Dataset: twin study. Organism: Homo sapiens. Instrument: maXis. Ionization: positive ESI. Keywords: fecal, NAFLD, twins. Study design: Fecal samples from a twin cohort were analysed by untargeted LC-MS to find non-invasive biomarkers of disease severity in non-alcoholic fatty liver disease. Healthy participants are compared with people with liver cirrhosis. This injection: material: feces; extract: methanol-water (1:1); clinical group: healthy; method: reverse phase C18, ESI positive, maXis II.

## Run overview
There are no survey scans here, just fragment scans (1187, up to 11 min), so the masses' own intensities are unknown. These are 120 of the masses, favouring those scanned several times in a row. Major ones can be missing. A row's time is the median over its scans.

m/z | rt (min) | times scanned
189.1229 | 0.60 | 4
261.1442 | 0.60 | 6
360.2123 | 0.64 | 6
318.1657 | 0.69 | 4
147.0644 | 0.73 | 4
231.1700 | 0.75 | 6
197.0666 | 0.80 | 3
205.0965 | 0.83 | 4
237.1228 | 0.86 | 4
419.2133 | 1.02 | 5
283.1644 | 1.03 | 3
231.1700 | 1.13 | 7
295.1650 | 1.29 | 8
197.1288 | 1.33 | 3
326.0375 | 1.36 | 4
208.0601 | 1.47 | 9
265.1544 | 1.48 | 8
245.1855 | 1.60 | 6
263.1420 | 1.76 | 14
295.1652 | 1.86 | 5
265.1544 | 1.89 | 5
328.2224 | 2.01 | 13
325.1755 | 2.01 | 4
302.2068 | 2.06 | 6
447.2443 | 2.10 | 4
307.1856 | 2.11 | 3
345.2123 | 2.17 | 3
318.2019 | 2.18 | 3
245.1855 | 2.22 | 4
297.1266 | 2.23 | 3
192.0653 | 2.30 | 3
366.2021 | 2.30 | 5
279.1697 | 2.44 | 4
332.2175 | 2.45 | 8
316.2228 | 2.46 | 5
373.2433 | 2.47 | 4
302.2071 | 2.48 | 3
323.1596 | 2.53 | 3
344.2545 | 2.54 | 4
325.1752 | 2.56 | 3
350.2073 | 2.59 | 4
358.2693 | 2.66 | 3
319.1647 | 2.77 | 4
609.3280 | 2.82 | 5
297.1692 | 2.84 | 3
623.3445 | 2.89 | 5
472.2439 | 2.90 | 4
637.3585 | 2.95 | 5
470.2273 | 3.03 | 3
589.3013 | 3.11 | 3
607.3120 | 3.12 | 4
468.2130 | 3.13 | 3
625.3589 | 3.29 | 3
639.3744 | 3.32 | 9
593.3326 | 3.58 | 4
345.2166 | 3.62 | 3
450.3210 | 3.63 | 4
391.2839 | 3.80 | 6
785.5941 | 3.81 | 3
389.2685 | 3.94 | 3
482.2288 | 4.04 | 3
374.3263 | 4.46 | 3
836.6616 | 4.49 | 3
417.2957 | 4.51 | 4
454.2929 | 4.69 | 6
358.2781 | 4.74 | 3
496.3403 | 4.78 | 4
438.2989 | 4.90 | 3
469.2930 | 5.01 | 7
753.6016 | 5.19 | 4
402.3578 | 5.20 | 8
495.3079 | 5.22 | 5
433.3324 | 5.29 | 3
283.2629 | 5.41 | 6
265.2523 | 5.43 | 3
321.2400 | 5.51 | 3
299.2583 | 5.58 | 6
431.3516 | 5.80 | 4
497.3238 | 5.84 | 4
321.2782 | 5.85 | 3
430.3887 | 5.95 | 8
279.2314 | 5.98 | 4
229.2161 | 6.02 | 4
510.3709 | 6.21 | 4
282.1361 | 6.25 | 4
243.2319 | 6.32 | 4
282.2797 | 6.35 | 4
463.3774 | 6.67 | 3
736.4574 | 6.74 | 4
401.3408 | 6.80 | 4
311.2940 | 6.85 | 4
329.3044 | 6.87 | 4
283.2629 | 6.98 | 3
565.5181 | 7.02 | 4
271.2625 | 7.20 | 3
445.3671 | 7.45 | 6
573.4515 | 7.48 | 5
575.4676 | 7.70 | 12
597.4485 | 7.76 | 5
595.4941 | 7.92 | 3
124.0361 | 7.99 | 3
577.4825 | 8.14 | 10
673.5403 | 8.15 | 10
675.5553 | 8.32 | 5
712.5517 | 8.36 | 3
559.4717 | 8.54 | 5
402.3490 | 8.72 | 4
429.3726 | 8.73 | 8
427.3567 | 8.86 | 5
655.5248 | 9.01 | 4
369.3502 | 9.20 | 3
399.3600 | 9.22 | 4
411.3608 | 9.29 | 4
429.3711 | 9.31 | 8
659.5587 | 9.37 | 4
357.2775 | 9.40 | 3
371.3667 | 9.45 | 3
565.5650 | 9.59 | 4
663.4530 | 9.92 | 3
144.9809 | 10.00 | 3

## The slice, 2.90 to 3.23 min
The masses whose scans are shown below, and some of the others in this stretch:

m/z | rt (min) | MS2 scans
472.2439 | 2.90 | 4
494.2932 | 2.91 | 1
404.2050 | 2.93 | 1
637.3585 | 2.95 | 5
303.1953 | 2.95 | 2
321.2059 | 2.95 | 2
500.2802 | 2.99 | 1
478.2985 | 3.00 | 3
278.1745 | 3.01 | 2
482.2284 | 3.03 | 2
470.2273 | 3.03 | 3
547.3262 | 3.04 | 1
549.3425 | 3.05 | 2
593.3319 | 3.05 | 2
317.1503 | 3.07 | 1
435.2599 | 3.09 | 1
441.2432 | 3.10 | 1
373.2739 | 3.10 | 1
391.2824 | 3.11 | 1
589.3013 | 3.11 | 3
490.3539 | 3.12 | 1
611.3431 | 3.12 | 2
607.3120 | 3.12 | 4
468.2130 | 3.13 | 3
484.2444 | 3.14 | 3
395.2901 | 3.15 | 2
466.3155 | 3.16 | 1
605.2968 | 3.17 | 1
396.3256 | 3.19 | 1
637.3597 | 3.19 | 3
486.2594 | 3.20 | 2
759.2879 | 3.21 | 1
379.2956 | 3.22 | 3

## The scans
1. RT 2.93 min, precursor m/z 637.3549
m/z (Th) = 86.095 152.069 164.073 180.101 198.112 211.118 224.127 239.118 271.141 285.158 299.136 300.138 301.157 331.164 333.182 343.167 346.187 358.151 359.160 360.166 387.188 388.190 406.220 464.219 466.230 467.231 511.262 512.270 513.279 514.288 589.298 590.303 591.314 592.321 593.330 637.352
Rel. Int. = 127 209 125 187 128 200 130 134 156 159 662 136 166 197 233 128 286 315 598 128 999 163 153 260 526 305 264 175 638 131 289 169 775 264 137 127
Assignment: Losses from the precursor: C2H6O to 591.314. Small ions: 86.095 C5H12N+. Formula: undetermined. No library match.

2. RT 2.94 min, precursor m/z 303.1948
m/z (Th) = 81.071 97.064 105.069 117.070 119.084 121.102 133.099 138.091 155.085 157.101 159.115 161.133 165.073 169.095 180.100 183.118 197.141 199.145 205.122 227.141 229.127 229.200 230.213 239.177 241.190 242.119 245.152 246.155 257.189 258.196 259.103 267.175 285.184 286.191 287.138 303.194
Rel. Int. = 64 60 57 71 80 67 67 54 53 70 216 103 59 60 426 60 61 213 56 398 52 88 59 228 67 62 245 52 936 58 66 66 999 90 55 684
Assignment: Composition C19H27O3+; not identified further. A better scan would help confirm this. Confidence 0.97.
Fragment ions:
  303.194 precursor
  285.184 C19H25O2+ (loss of H2O)
  257.189 C18H25O+ (loss of CH2O2)
  245.152 C16H21O2+ (loss of C3H6O)
  227.141 C16H19O+ (loss of C3H8O2)
  205.122 C13H17O2+ (loss of C6H10O)
  157.101 C12H13+ (loss of C7H14O3)
  155.085 C12H11+ (loss of C7H16O3)
  119.084 C9H11+ (loss of C10H16O3)
  117.070 C9H9+ (loss of C10H18O3)
  105.069 C8H9+ (loss of C11H18O3)
  97.064 C6H9O+

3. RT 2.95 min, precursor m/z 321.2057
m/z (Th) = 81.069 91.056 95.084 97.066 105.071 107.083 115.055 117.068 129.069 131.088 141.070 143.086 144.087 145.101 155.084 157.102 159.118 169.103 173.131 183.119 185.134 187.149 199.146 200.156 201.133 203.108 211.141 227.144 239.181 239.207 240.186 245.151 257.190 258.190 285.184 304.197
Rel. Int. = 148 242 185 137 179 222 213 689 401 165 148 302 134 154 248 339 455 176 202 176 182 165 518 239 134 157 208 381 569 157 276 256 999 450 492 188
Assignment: Composition C19H29O4+; not identified further. A better scan would help confirm this.

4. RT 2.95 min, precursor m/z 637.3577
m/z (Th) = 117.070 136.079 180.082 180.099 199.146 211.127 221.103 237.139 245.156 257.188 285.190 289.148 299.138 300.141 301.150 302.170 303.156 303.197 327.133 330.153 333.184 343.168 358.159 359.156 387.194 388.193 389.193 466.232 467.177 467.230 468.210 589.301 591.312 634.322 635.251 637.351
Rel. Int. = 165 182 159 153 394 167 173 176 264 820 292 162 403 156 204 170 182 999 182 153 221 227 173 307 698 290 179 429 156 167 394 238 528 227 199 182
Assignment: Losses from the precursor: C2H6O to 591.312. Small ions: 117.070 C9H9+. Formula: undetermined. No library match.

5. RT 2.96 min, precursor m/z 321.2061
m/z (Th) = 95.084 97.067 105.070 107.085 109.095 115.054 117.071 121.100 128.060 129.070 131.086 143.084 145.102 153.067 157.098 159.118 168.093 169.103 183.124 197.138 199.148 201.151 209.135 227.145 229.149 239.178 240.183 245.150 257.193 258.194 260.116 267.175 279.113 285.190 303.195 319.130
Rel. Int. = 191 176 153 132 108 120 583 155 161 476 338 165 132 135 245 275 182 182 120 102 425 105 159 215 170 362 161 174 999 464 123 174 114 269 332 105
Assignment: Composition C19H29O4+; not identified further. Much of the strong signal is not assigned to this ion.

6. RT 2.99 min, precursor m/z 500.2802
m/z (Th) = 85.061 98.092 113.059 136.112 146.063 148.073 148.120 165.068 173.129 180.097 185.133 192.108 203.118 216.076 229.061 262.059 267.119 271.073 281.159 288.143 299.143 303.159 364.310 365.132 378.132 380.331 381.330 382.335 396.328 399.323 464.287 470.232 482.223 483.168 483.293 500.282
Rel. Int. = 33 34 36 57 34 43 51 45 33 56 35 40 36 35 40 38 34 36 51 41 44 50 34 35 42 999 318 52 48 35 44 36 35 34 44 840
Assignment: Best ion formula, uncertain: C27H43NNaO4S+. Another ion of the same compound would help confirm this.

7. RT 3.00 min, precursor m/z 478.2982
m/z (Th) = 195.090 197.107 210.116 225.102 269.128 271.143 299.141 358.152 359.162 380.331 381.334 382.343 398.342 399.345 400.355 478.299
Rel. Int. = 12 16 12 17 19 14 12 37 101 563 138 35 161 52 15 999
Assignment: Best ion formula, uncertain: C27H44NO4S+. Confidence 0.63.
Fragment ions:
  478.299 precursor
  398.342 C27H44NO+ (loss of SO3)
  380.331 C27H42N+ (loss of H2O4S)

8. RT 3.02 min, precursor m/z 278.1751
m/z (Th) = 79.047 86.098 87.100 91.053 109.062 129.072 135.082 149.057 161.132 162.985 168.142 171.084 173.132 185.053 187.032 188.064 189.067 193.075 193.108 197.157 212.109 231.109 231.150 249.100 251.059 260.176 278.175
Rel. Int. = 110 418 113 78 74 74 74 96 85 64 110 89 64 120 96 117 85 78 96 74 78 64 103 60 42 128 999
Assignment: Ion C16H24NO3+, likely [M+H]+ of C16H23NO3; structure open.

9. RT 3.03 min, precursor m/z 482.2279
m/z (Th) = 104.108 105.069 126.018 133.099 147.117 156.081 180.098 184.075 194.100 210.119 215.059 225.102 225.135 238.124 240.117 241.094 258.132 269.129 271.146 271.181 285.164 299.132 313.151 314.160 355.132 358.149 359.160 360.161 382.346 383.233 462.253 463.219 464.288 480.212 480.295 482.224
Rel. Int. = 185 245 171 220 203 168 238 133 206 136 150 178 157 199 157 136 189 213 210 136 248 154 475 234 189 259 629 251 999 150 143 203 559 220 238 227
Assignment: Ion C26H32N3O6+, likely [M+H]+ of C26H31N3O6; structure open. A better scan would help confirm this. Confidence 0.73.
Fragment ions:
  482.224 precursor
  383.233 C23H31N2O3+ (loss of C3HNO3)
  359.160 C19H23N2O5+ (loss of C7H9NO)
  355.132 C24H19O3+
  314.160 C15H24NO6+ (loss of C11H8N2)
  313.151 C15H23NO6+•
  285.164 C22H21+ (loss of C4H11N3O6)
  271.181 C17H23N2O+
  271.146 C21H19+
  269.129 C16H17N2O2+
  258.132 C12H20NO5+
  241.094 C11H15NO5+•
  240.117 C7H18N3O6+
  225.135 C12H19NO3+•
  225.102 C14H13N2O+
  184.075 C12H10NO+
  156.081 C11H10N+
  147.117 C11H15+
  126.018 C5H4NO3+
  105.069 C8H9+

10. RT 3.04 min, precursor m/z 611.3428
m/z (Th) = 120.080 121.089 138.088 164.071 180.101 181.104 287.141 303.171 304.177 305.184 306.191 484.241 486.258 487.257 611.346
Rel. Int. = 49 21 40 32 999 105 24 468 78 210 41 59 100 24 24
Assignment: Ion C33H47N4O7+, likely [M+H]+ of C33H46N4O7; structure open. Confidence 0.83.
Fragment ions:
  611.346 precursor
  486.258 C26H36N3O6+ (loss of C7H11NO)
  484.241 C26H34N3O6+ (loss of C7H13NO)
  306.191 C14H28NO6+
  305.184 C17H25N2O3+
  303.171 C17H23N2O3+
  180.101 C10H14NO2+
  120.080 C8H10N+

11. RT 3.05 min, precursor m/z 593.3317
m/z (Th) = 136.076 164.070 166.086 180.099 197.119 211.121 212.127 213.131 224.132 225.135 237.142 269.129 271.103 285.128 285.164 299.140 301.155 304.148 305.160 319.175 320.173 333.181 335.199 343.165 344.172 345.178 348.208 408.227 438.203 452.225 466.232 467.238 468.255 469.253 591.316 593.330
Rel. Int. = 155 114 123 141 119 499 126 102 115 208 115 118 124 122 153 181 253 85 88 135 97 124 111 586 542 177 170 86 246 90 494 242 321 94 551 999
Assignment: Best ion formula, uncertain: C33H45N4O6+. Confidence 0.69.
Possible structures for C33H44N4O6 [M+H]+ (probability):
  Urobilinogen, CCC1=C(C)C(Cc2[nH]c(Cc3[nH]c(CC4NC(=O)C(C)=C4CC)c(C)c3CCC(=O)O)c(CCC(=O)O)c2C)NC1=O, p=0.47
  none of these, p=0.53
Fragment ions:
  593.330 precursor
  469.253 C26H35N3O5+•
  468.255 C31H34NO3+
  466.232 C26H32N3O5+ (loss of C7H13NO)
  438.203 C24H28N3O5+ (loss of C9H17NO)
  408.227 C24H30N3O3+ (loss of C9H15NO3)
  348.208 C24H28O2+•
  345.178 C19H25N2O4+
  344.172 C19H24N2O4+•
  343.165 C19H23N2O4+
  335.199 C23H27O2+
  333.181 C18H25N2O4+
  319.175 C16H23N4O3+
  305.160 C15H21N4O3+
  304.148 C12H22N3O6+
  301.155 C17H21N2O3+
  285.164 C22H21+
  271.103 C10H15N4O5+
  269.129 C16H17N2O2+
  211.121 C14H15N2+
  197.119 C14H15N+•
  166.086 C9H12NO2+
  164.070 C9H10NO2+

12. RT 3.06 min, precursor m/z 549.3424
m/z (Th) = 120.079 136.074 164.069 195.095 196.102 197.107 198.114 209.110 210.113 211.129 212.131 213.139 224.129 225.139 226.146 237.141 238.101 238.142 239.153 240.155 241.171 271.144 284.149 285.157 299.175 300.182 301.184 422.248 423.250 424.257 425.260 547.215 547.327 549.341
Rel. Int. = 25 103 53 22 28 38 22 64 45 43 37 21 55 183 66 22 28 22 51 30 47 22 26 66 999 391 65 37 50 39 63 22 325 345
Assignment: Ion C32H45N4O4+, likely [M+H]+ of C32H44N4O4; structure open. A better scan would help confirm this. Confidence 0.84.
Fragment ions:
  549.341 precursor
  423.250 C27H35O4+ (loss of C5H10N4)
  300.182 C18H24N2O2+•
  299.175 C18H23N2O2+
  285.157 C17H21N2O2+
  241.171 C16H21N2+
  239.153 C16H19N2+
  225.139 C15H17N2+
  210.113 C11H16NO3+
  136.074 C8H10NO+

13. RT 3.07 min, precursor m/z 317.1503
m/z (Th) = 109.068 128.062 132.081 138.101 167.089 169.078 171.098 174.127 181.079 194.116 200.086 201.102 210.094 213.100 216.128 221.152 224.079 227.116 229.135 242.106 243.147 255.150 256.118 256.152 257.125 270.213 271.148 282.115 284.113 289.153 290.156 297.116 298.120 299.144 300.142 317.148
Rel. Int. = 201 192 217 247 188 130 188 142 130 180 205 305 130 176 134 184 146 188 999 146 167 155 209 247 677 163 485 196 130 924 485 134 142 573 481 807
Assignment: Best ion formula, uncertain: C17H21N2O4+.

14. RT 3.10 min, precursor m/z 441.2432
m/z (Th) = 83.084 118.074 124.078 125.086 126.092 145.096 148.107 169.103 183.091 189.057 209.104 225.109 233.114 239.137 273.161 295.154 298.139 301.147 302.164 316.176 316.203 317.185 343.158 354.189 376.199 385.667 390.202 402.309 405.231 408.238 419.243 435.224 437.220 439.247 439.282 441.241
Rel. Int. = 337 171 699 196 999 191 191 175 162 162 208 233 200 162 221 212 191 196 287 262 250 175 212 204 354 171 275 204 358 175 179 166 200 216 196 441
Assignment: Small ions: 148.107 C5H14N3O2+, 126.092 C7H12NO+. Formula: undetermined. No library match.

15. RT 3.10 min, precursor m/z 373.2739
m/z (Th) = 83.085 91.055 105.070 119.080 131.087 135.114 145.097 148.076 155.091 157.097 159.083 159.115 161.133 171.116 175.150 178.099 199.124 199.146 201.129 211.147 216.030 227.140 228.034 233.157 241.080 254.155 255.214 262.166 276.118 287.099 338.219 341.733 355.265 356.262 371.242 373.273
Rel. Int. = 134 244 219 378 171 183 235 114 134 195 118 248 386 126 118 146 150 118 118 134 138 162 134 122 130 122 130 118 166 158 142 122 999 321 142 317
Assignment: Composition C24H37O3+; not identified further. Much of the strong signal is not assigned to this ion.

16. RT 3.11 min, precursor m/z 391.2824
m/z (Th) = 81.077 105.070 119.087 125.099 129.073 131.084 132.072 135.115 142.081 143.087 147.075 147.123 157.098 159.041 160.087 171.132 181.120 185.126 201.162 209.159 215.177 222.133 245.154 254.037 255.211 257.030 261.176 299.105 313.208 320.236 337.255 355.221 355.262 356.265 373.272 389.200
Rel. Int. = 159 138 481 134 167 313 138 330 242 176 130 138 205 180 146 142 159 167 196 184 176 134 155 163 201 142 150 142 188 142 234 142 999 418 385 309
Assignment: Best ion formula, uncertain: C24H39O4+. Much of the strong signal is not assigned to this ion.

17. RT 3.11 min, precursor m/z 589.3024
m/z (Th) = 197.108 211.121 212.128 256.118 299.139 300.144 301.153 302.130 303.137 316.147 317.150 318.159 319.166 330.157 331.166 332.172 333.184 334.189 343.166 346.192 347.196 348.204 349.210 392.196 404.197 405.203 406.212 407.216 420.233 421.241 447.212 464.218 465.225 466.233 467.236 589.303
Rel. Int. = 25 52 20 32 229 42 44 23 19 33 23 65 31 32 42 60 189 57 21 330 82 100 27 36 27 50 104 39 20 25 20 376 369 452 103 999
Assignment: Ion C33H41N4O6+, likely [M+H]+ of C33H40N4O6; structure open. Confidence 0.83.
Possible structures for C33H40N4O6 [M+H]+ (probability):
  CC=C1C(=CC2=NC(=Cc3[nH]c(CC4NC(=O)C(CC)=C4C)c(C)c3CCC(=O)O)C(CCC(=O)O)=C2C)NC(=O)C1C (in silico), p=0.13
  none of these, p=0.87
Fragment ions:
  589.303 precursor
  466.233 C26H32N3O5+ (loss of C7H9NO)
  465.225 C28H33O6+ (loss of C5H8N4)
  421.241 C21H33N4O5+ (loss of C12H8O)
  420.233 C30H30NO+ (loss of C3H11N3O5)
  406.212 C24H28N3O3+ (loss of C9H13NO3)
  405.203 C26H29O4+ (loss of C7H12N4O2)
  404.197 C24H26N3O3+ (loss of C9H15NO3)
  392.196 C23H26N3O3+ (loss of C10H15NO3)
  348.204 C22H26N3O+
  333.184 C23H25O2+
  332.172 C18H24N2O4+•
  331.166 C18H23N2O4+
  330.157 C21H20N3O+
  319.166 C17H23N2O4+
  318.159 C20H20N3O+
  317.150 C17H21N2O4+
  303.137 C21H19O2+
  301.153 C17H21N2O3+
  299.139 C17H19N2O3+
  256.118 C12H18NO5+
  212.128 C11H18NO3+
  211.121 C11H17NO3+•

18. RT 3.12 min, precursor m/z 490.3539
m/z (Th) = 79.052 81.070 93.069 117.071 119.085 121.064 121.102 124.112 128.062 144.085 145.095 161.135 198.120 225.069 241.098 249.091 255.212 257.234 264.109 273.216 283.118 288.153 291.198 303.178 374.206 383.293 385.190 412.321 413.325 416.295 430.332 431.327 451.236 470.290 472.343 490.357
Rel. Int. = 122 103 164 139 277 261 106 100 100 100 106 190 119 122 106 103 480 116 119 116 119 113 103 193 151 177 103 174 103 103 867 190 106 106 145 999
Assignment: Losses from the precursor: H2O to 472.343, C2H4O2 to 430.332. Small ions: 124.112 C8H14N+, 119.085 C9H11+, 93.069 C7H9+, 81.070 C6H9+. Formula: undetermined. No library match.

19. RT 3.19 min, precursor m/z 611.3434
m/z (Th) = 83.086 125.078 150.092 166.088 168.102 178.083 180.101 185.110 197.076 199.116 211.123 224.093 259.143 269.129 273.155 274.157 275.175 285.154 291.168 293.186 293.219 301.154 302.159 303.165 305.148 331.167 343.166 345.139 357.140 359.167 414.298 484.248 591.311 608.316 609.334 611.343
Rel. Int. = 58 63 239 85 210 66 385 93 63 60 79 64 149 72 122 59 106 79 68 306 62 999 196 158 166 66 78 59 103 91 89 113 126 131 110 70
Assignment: Ion C33H47N4O7+, likely [M+H]+ of C33H46N4O7; structure open. A better scan would help confirm this. Confidence 0.79.
Fragment ions:
  611.343 precursor
  484.248 C31H34NO4+
  414.298 C26H40NO3+ (loss of C7H7N3O4)
  357.140 C14H21N4O7+
  345.139 C13H21N4O7+
  343.166 C19H23N2O4+
  331.167 C23H23O2+
  305.148 C16H21N2O4+
  303.165 C12H23N4O5+
  301.154 C17H21N2O3+
  293.186 C16H25N2O3+
  291.168 C16H23N2O3+
  285.154 C12H21N4O4+
  275.175 C16H23N2O2+
  273.155 C11H21N4O4+
  269.129 C16H17N2O2+
  259.143 C15H19N2O2+
  211.123 C14H15N2+
  197.076 C5H13N2O6+
  180.101 C10H14NO2+
  168.102 C9H14NO2+
  150.092 C9H12NO+
  83.086 C6H11+

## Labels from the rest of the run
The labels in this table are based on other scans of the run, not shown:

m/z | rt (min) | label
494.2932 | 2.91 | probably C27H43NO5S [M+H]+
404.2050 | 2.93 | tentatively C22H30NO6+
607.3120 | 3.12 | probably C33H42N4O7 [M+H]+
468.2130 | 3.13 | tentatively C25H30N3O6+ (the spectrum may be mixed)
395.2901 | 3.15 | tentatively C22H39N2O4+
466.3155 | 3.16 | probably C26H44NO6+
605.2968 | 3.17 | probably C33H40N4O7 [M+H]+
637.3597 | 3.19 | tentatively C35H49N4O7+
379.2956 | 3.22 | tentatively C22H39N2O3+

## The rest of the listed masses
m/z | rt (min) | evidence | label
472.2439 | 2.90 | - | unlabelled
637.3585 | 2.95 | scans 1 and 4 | unlabelled
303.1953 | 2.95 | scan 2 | probably C19H27O3+
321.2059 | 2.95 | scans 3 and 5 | probably C19H29O4+
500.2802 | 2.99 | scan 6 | tentatively C27H43NNaO4S+
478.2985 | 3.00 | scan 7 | tentatively C27H44NO4S+
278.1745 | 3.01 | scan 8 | probably C16H23NO3 [M+H]+
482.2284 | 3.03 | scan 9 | probably C26H31N3O6 [M+H]+
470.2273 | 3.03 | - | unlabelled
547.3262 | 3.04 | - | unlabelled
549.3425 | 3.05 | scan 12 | probably C32H44N4O4 [M+H]+
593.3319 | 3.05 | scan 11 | tentatively C33H45N4O6+
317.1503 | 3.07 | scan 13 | tentatively C17H21N2O4+
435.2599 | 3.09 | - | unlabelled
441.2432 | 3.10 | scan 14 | unlabelled
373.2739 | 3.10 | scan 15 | probably C24H37O3+ (the spectrum may be mixed)
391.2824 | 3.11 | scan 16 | tentatively C24H39O4+ (the spectrum may be mixed)
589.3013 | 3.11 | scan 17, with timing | probably [M+H-H2O]+ of the molecule that gives 607.3120 (C33H42N4O7)
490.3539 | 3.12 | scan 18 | unlabelled
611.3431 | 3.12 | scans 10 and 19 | probably C33H46N4O7 [M+H]+
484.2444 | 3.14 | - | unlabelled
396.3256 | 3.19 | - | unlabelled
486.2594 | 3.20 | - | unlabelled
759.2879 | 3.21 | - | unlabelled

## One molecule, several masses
- At 3.12 min, 2 masses probably come from one molecule, C33H42N4O7: 607.3120 [M+H]+ and 589.3013 [M+H-H2O]+.